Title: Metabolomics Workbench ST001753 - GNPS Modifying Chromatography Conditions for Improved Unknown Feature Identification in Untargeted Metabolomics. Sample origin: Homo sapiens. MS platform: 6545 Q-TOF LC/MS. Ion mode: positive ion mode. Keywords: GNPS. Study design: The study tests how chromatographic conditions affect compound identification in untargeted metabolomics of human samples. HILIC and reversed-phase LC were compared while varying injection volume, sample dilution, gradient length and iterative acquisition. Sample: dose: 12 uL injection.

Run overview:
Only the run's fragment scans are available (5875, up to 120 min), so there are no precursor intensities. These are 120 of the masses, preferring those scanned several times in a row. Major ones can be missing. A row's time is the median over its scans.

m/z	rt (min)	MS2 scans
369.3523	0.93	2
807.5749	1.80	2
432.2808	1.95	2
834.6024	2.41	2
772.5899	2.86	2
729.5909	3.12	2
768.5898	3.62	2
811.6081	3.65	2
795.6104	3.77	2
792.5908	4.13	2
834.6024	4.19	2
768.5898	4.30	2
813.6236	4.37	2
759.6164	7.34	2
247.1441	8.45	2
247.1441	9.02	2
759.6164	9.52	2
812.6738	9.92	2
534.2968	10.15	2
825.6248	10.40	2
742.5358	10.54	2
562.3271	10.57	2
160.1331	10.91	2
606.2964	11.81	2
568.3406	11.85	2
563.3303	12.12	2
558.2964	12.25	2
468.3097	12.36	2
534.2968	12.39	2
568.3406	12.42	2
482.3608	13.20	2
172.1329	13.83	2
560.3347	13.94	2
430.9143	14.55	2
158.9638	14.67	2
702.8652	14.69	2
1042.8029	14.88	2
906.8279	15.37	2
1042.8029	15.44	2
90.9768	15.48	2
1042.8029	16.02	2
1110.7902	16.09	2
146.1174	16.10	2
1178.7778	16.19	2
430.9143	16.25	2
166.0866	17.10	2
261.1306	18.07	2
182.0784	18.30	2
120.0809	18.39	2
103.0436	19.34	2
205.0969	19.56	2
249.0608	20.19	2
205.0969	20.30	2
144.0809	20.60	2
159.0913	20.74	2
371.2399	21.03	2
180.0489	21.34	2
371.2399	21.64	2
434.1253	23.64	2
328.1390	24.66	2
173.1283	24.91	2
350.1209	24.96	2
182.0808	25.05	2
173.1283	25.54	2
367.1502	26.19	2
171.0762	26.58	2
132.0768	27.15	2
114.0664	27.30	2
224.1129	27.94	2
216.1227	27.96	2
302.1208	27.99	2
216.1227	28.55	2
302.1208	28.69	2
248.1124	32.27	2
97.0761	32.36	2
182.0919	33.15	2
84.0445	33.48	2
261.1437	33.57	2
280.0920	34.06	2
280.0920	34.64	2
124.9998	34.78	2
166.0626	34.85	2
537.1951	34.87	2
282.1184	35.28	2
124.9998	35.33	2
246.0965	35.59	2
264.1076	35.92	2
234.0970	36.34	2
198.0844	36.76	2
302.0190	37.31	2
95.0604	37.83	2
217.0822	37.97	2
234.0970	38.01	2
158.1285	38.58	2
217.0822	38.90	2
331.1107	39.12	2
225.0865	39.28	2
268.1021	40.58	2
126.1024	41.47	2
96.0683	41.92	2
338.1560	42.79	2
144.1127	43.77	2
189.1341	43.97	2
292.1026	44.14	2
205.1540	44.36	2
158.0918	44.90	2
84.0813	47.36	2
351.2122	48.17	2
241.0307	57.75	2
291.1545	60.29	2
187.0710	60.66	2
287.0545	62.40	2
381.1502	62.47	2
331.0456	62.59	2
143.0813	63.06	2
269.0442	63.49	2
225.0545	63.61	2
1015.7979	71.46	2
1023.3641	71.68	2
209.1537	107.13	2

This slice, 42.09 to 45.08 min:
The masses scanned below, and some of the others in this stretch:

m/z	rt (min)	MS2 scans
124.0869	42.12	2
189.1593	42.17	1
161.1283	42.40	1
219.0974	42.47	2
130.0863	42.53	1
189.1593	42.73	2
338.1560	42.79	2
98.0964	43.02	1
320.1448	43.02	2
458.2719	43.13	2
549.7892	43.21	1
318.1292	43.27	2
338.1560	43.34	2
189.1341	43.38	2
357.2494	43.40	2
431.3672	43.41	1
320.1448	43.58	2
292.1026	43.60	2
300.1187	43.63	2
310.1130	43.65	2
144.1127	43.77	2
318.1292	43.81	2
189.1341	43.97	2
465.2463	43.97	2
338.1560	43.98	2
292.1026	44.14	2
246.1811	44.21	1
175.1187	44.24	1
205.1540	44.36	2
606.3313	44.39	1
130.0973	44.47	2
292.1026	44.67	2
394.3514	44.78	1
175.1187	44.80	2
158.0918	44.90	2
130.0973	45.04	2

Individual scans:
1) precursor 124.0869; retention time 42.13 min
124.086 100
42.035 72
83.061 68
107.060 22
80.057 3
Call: The ion is C6H10N3+. This scan alone may not settle the call. Confidence 0.98.
Peak formulas, by exact mass:
  42.035 C2H4N+
  107.060 C6H7N2+
  124.086 C6H10N3+ precursor

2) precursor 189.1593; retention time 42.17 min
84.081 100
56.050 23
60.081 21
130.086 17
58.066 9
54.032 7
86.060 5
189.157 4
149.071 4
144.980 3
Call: The ion is C9H21N2O2+. Confidence 1.00.
Peak formulas, by exact mass:
  56.050 C3H6N+
  58.066 C3H8N+
  60.081 C3H10N+
  84.081 C5H10N+
  86.060 C4H8NO+
  130.086 C6H12NO2+

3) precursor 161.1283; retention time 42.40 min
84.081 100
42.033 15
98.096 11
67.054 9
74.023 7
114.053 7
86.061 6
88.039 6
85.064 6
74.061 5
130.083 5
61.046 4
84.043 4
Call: C7H16N2O2, [M+H]+: N-Methyllysine or an isomer (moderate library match). CNCCCCC(N)C(=O)O.
Peak formulas, by exact mass:
  42.033 C2H4N+
  67.054 C5H7+
  74.023 C2H4NO2+
  84.081 C5H10N+
  85.064 C5H9O+
  98.096 C6H12N+

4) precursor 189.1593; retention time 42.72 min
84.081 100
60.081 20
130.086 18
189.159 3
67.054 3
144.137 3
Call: Level 2: Nepsilon,nepsilon,nepsilon-trimethyllysine | C9H20N2O2 | [M+H]+ | C[N+](C)(C)CCCCC(N)C(=O)[O-].
Peak formulas, by exact mass:
  60.081 C3H10N+ protonated trimethylamine
  67.054 C5H7+
  84.081 C5H10N+
  130.086 C6H12NO2+
  189.159 C9H21N2O2+ precursor

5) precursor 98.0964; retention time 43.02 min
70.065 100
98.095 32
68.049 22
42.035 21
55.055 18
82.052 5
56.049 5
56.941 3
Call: The ion is C6H12N+. Confidence 1.00.
Peak formulas, by exact mass:
  55.055 C4H7+
  56.049 C3H6N+
  68.049 C4H6N+
  70.065 C4H8N+
Structure candidates, most likely first:
  10% 1-methylpiperidin-3-ol, CN1CCCC(O)C1 as [M+H-H2O]+
  5% 1-methyl-1-azoniabicyclo[3.1.0]hexane, C[N+]12CCCC1C2 as [M]+
  3% 1-ethyl-3,4-dihydro-2H-pyrrol-1-ium, CC[N+]1=CCCC1 as [M]+
  82% none of these

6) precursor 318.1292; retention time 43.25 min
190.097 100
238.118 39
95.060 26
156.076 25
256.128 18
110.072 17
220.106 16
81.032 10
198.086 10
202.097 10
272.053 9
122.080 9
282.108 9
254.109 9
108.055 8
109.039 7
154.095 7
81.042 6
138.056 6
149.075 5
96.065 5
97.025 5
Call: C12H20N3O7+; most likely C12H19N3O7 as [M+H]+. No structure assigned. Confidence 0.95. Likely class: Carboxylic acids and derivatives.
Peak formulas, by exact mass:
  95.060 C5H7N2+
  108.055 C5H6N3+
  109.039 C5H5N2O+
  110.072 C5H8N3+
  156.076 C6H10N3O2+
  190.097 C10H12N3O+
  202.097 C11H12N3O+
  238.118 C11H16N3O3+
  256.128 C11H18N3O4+
  282.108 C12H16N3O5+
Structure candidates for C12H19N3O7 [M+H]+, most likely first:
  19% <small>D</small>-Fructose-<small>L</small>-histidine, O=C(O)C(Cc1cnc[nH]1)NCC(=O)C(O)C(O)C(O)CO
  12% N-(1-Deoxy-1-fructosyl)histidine, O=C(O)C(Cc1c[nH]cn1)NCC1(O)OC(CO)C(O)C1O
  5% O=C(O)C(Cc1cnc[nH]1)NCC1(O)OCC(O)C(O)C1O
  64% none of these

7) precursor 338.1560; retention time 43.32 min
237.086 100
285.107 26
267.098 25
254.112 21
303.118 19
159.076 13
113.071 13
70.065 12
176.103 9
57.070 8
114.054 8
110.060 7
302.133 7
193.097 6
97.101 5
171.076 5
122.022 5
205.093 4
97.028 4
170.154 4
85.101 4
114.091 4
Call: C12H24N3O8+; most likely C12H23N3O8 as [M+H]+. No structure assigned. Confidence 0.96.
Peak formulas, by exact mass:
  57.070 C4H9+
  70.065 C4H8N+
  97.028 C5H5O2+
  97.101 C7H13+
  110.060 C6H8NO+
  113.071 C5H9N2O+
  114.054 C5H8NO2+
  159.076 C6H11N2O3+
  171.076 C7H11N2O3+
  176.103 C6H14N3O3+
  193.097 C10H13N2O2+
  237.086 C11H13N2O4+
  254.112 C11H16N3O4+
  267.098 C12H15N2O5+
  285.107 C12H17N2O6+
  302.133 C12H20N3O6+
  303.118 C12H19N2O7+
Structure candidates for C12H23N3O8 [M+H]+, most likely first:
  12% NC(=O)NCCCC(NCC(=O)C(O)C(O)C(O)CO)C(=O)O (in silico)
  3% NC(=O)NCCCC(NCC1(O)OC(CO)C(O)C1O)C(=O)O (in silico)
  85% none of these

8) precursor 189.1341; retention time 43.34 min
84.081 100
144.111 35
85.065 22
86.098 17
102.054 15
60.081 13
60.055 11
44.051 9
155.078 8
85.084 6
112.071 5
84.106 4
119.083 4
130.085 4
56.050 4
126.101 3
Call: The ion is C7H17N4O2+. Confidence 1.00.
Peak formulas, by exact mass:
  60.081 C3H10N+
  84.081 C5H10N+
  85.065 C5H9O+
  102.054 C4H8NO2+

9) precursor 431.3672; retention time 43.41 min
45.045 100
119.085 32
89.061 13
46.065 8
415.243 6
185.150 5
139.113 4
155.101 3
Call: By mass alone: 119.085 C9H11+, 46.065 C2H8N+.

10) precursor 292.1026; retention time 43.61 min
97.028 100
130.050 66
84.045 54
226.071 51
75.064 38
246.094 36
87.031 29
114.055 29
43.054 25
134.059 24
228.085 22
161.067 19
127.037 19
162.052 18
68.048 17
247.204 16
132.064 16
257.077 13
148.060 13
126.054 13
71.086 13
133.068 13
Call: The ion is C11H18NO8+. Confidence 0.96.
Peak formulas, by exact mass:
  43.054 C3H7+
  71.086 C5H11+
  84.045 C4H6NO+
  97.028 C5H5O2+
  114.055 C5H8NO2+
  126.054 C6H8NO2+
  130.050 C5H8NO3+
  148.060 C5H10NO4+
  226.071 C10H12NO5+

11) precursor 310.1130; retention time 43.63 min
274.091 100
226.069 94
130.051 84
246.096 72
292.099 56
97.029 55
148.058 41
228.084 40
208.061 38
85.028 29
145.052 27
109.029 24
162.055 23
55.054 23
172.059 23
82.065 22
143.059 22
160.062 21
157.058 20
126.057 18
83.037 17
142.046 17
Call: The ion is C11H20NO9+. Confidence 0.99.
Peak formulas, by exact mass:
  55.054 C4H7+
  82.065 C5H8N+
  85.028 C4H5O2+
  97.029 C5H5O2+
  109.029 C6H5O2+
  145.052 C9H7NO+•
  162.055 C9H8NO2+
  208.061 C10H10NO4+
  274.091 C11H16NO7+

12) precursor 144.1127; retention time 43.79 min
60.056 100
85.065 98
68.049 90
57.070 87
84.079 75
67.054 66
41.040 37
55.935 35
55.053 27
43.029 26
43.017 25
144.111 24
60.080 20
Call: C6H14N3O+; most likely C6H13N3O as [M+H]+. No structure assigned. Confidence 0.94.
Peak formulas, by exact mass:
  43.017 C2H3O+
  55.053 C4H7+
  57.070 C4H9+
  60.080 C3H10N+
  67.054 C5H7+
  68.049 C4H6N+
  85.065 C5H9O+

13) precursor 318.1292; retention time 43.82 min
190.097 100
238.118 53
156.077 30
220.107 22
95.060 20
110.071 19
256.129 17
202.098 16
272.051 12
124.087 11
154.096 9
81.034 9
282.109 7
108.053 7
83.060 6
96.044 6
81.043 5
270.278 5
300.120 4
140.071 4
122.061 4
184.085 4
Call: C12H20N3O7+; most likely C12H19N3O7 as [M+H]+. No structure assigned. Confidence 0.97.
Peak formulas, by exact mass:
  81.034 C5H5O+
  83.060 C4H7N2+
  95.060 C5H7N2+
  96.044 C5H6NO+
  110.071 C5H8N3+
  124.087 C6H10N3+
  156.077 C6H10N3O2+
  190.097 C10H12N3O+
  202.098 C11H12N3O+
  220.107 C11H14N3O2+
  238.118 C11H16N3O3+
  256.129 C11H18N3O4+
  282.109 C12H16N3O5+
  300.120 C12H18N3O6+
Structure candidates for C12H19N3O7 [M+H]+, most likely first:
  20% <small>D</small>-Fructose-<small>L</small>-histidine, O=C(O)C(Cc1cnc[nH]1)NCC(=O)C(O)C(O)C(O)CO
  12% N-(1-Deoxy-1-fructosyl)histidine, O=C(O)C(Cc1c[nH]cn1)NCC1(O)OC(CO)C(O)C1O
  5% O=C(O)C(Cc1cnc[nH]1)NCC1(O)OCC(O)C(O)C1O
  63% none of these

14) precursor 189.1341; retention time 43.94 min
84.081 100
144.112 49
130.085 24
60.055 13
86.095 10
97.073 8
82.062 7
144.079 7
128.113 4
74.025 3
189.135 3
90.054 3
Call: Homoarginine, C7H16N4O2, [M+H]+, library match (level 2). SMILES N=C(N)NCCCCC(N)C(=O)O.
Peak formulas, by exact mass:
  84.081 C5H10N+
  144.112 C6H14N3O+
  189.135 C7H17N4O2+ precursor

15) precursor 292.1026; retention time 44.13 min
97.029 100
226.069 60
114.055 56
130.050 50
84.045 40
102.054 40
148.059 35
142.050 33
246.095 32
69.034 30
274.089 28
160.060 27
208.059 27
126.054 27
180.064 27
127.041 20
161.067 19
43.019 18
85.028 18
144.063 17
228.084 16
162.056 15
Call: The ion is C11H18NO8+. Confidence 1.00. Likely class: Carboxylic acids and derivatives.
Peak formulas, by exact mass:
  43.019 C2H3O+
  69.034 C4H5O+
  84.045 C4H6NO+
  85.028 C4H5O2+
  97.029 C5H5O2+
  114.055 C5H8NO2+
  126.054 C6H8NO2+
  127.041 C9H5N+•
  130.050 C5H8NO3+
  142.050 C6H8NO3+
  160.060 C6H10NO4+
  180.064 C9H10NO3+
  208.059 C10H10NO4+

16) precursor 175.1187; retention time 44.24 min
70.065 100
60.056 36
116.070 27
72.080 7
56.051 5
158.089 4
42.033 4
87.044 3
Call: [M+H]+ of Arginine (C6H14N4O2); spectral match. C(CNC(=N)N)CC(N)C(=O)O.
Peak formulas, by exact mass:
  70.065 C4H8N+
  72.080 C4H10N+
  116.070 C5H10NO2+

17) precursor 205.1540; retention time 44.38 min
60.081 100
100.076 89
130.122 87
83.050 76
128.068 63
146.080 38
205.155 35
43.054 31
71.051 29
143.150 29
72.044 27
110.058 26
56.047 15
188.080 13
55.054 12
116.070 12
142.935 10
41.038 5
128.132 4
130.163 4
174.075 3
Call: The ion is C9H21N2O3+. Confidence 1.00.
Peak formulas, by exact mass:
  41.038 C3H5+
  43.054 C3H7+
  55.054 C4H7+
  60.081 C3H10N+
  72.044 C3H6NO+
  83.050 C5H7O+
  100.076 C5H10NO+
  116.070 C5H10NO2+
  130.122 C7H16NO+
  146.080 C6H12NO3+
  205.155 C9H21N2O3+ precursor

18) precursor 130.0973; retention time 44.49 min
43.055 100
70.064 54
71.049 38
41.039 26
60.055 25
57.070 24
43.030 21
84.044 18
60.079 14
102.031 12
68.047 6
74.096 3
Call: C5H12N3O+; most likely C5H11N3O as [M+H]+. No structure assigned. Confidence 0.91.
Peak formulas, by exact mass:
  41.039 C3H5+
  43.055 C3H7+
  57.070 C4H9+
  70.064 C4H8N+
  71.049 C4H7O+
  84.044 C4H6NO+
Structure candidates, most likely first:
  34% 4-guanidinobutanal, N=C(N)NCCCC=O as [M+H]+
  11% 1-(diaminomethylidene)pyrrolidin-1-ium-2-ol, NC(N)=[N+]1CCCC1O as [M+H]+
  55% none of these

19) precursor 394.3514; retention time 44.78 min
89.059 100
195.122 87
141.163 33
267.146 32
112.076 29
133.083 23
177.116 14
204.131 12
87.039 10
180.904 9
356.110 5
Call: The ion is C21H48NO5+. Confidence 0.98.
Peak formulas, by exact mass:
  141.163 C10H21+
  195.122 C8H19O5+

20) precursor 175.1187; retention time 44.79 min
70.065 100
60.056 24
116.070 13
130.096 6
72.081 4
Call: [M+H]+, C6H14N4O2, N=C(N)NCCCC(N)C(=O)O, Arginine [level 2].
Peak formulas, by exact mass:
  70.065 C4H8N+
  72.081 C4H10N+
  116.070 C5H10NO2+

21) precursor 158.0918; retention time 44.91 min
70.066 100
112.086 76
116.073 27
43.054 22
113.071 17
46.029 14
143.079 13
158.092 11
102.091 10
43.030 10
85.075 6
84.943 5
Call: C6H12N3O2+; most likely C6H11N3O2 as [M+H]+. No structure assigned. Confidence 0.94.
Peak formulas, by exact mass:
  43.054 C3H7+
  46.029 CH4NO+
  70.066 C4H8N+
  85.075 C4H9N2+
  102.091 C5H12NO+
  112.086 C5H10N3+
  113.071 C5H9N2O+
  158.092 C6H12N3O2+ precursor

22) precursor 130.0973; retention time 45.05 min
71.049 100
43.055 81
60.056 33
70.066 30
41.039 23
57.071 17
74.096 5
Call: C5H12N3O+; most likely C5H11N3O as [M+H]+. No structure assigned. Confidence 0.91.
Peak formulas, by exact mass:
  41.039 C3H5+
  43.055 C3H7+
  57.071 C4H9+
  70.066 C4H8N+
  71.049 C4H7O+
  74.096 C4H12N+
Structure candidates, most likely first:
  34% 4-guanidinobutanal, N=C(N)NCCCC=O as [M+H]+
  11% 1-(diaminomethylidene)pyrrolidin-1-ium-2-ol, NC(N)=[N+]1CCCC1O as [M+H]+
  55% none of these

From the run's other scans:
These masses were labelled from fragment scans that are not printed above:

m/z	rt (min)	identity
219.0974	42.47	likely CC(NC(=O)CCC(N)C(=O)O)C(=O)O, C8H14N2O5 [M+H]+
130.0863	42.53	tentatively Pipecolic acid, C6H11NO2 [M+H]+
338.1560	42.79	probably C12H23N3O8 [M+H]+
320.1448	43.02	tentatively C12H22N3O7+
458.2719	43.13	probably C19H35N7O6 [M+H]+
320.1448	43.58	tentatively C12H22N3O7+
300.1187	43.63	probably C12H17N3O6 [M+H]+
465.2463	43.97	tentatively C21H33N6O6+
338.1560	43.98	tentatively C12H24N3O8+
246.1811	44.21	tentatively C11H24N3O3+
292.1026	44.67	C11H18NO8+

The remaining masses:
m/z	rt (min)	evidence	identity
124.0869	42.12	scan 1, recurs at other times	probably C6H10N3+ (perhaps background, or a peak's tail)
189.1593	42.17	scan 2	C9H21N2O2+
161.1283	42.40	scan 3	tentatively N-Methyllysine or an isomer, C7H16N2O2 [M+H]+
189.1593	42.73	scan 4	putatively Nepsilon,nepsilon,nepsilon-trimethyllysine, C9H20N2O2 [M+H]+
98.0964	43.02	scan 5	C6H12N+
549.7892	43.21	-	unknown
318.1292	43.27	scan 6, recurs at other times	probably C12H19N3O7 [M+H]+ (perhaps background, or a peak's tail)
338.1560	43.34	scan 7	probably C12H23N3O8 [M+H]+
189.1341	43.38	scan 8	C7H17N4O2+
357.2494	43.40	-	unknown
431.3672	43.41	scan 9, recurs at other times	unknown (perhaps background, or a peak's tail)
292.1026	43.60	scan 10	C11H18NO8+
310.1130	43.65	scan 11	C11H20NO9+
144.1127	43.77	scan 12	probably C6H13N3O [M+H]+
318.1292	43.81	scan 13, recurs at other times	probably C12H19N3O7 [M+H]+ (perhaps background, or a peak's tail)
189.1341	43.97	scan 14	putatively Homoarginine, C7H16N4O2 [M+H]+
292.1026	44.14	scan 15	C11H18NO8+
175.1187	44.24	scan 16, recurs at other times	putatively Arginine, C6H14N4O2 [M+H]+ (perhaps background, or a peak's tail)
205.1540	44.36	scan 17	C9H21N2O3+
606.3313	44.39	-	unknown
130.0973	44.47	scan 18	probably C5H11N3O [M+H]+
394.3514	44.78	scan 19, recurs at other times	C21H48NO5+ (perhaps background, or a peak's tail)
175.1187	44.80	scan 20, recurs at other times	putatively Arginine, C6H14N4O2 [M+H]+ (perhaps background, or a peak's tail)
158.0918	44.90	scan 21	probably C6H11N3O2 [M+H]+
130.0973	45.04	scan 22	probably C5H11N3O [M+H]+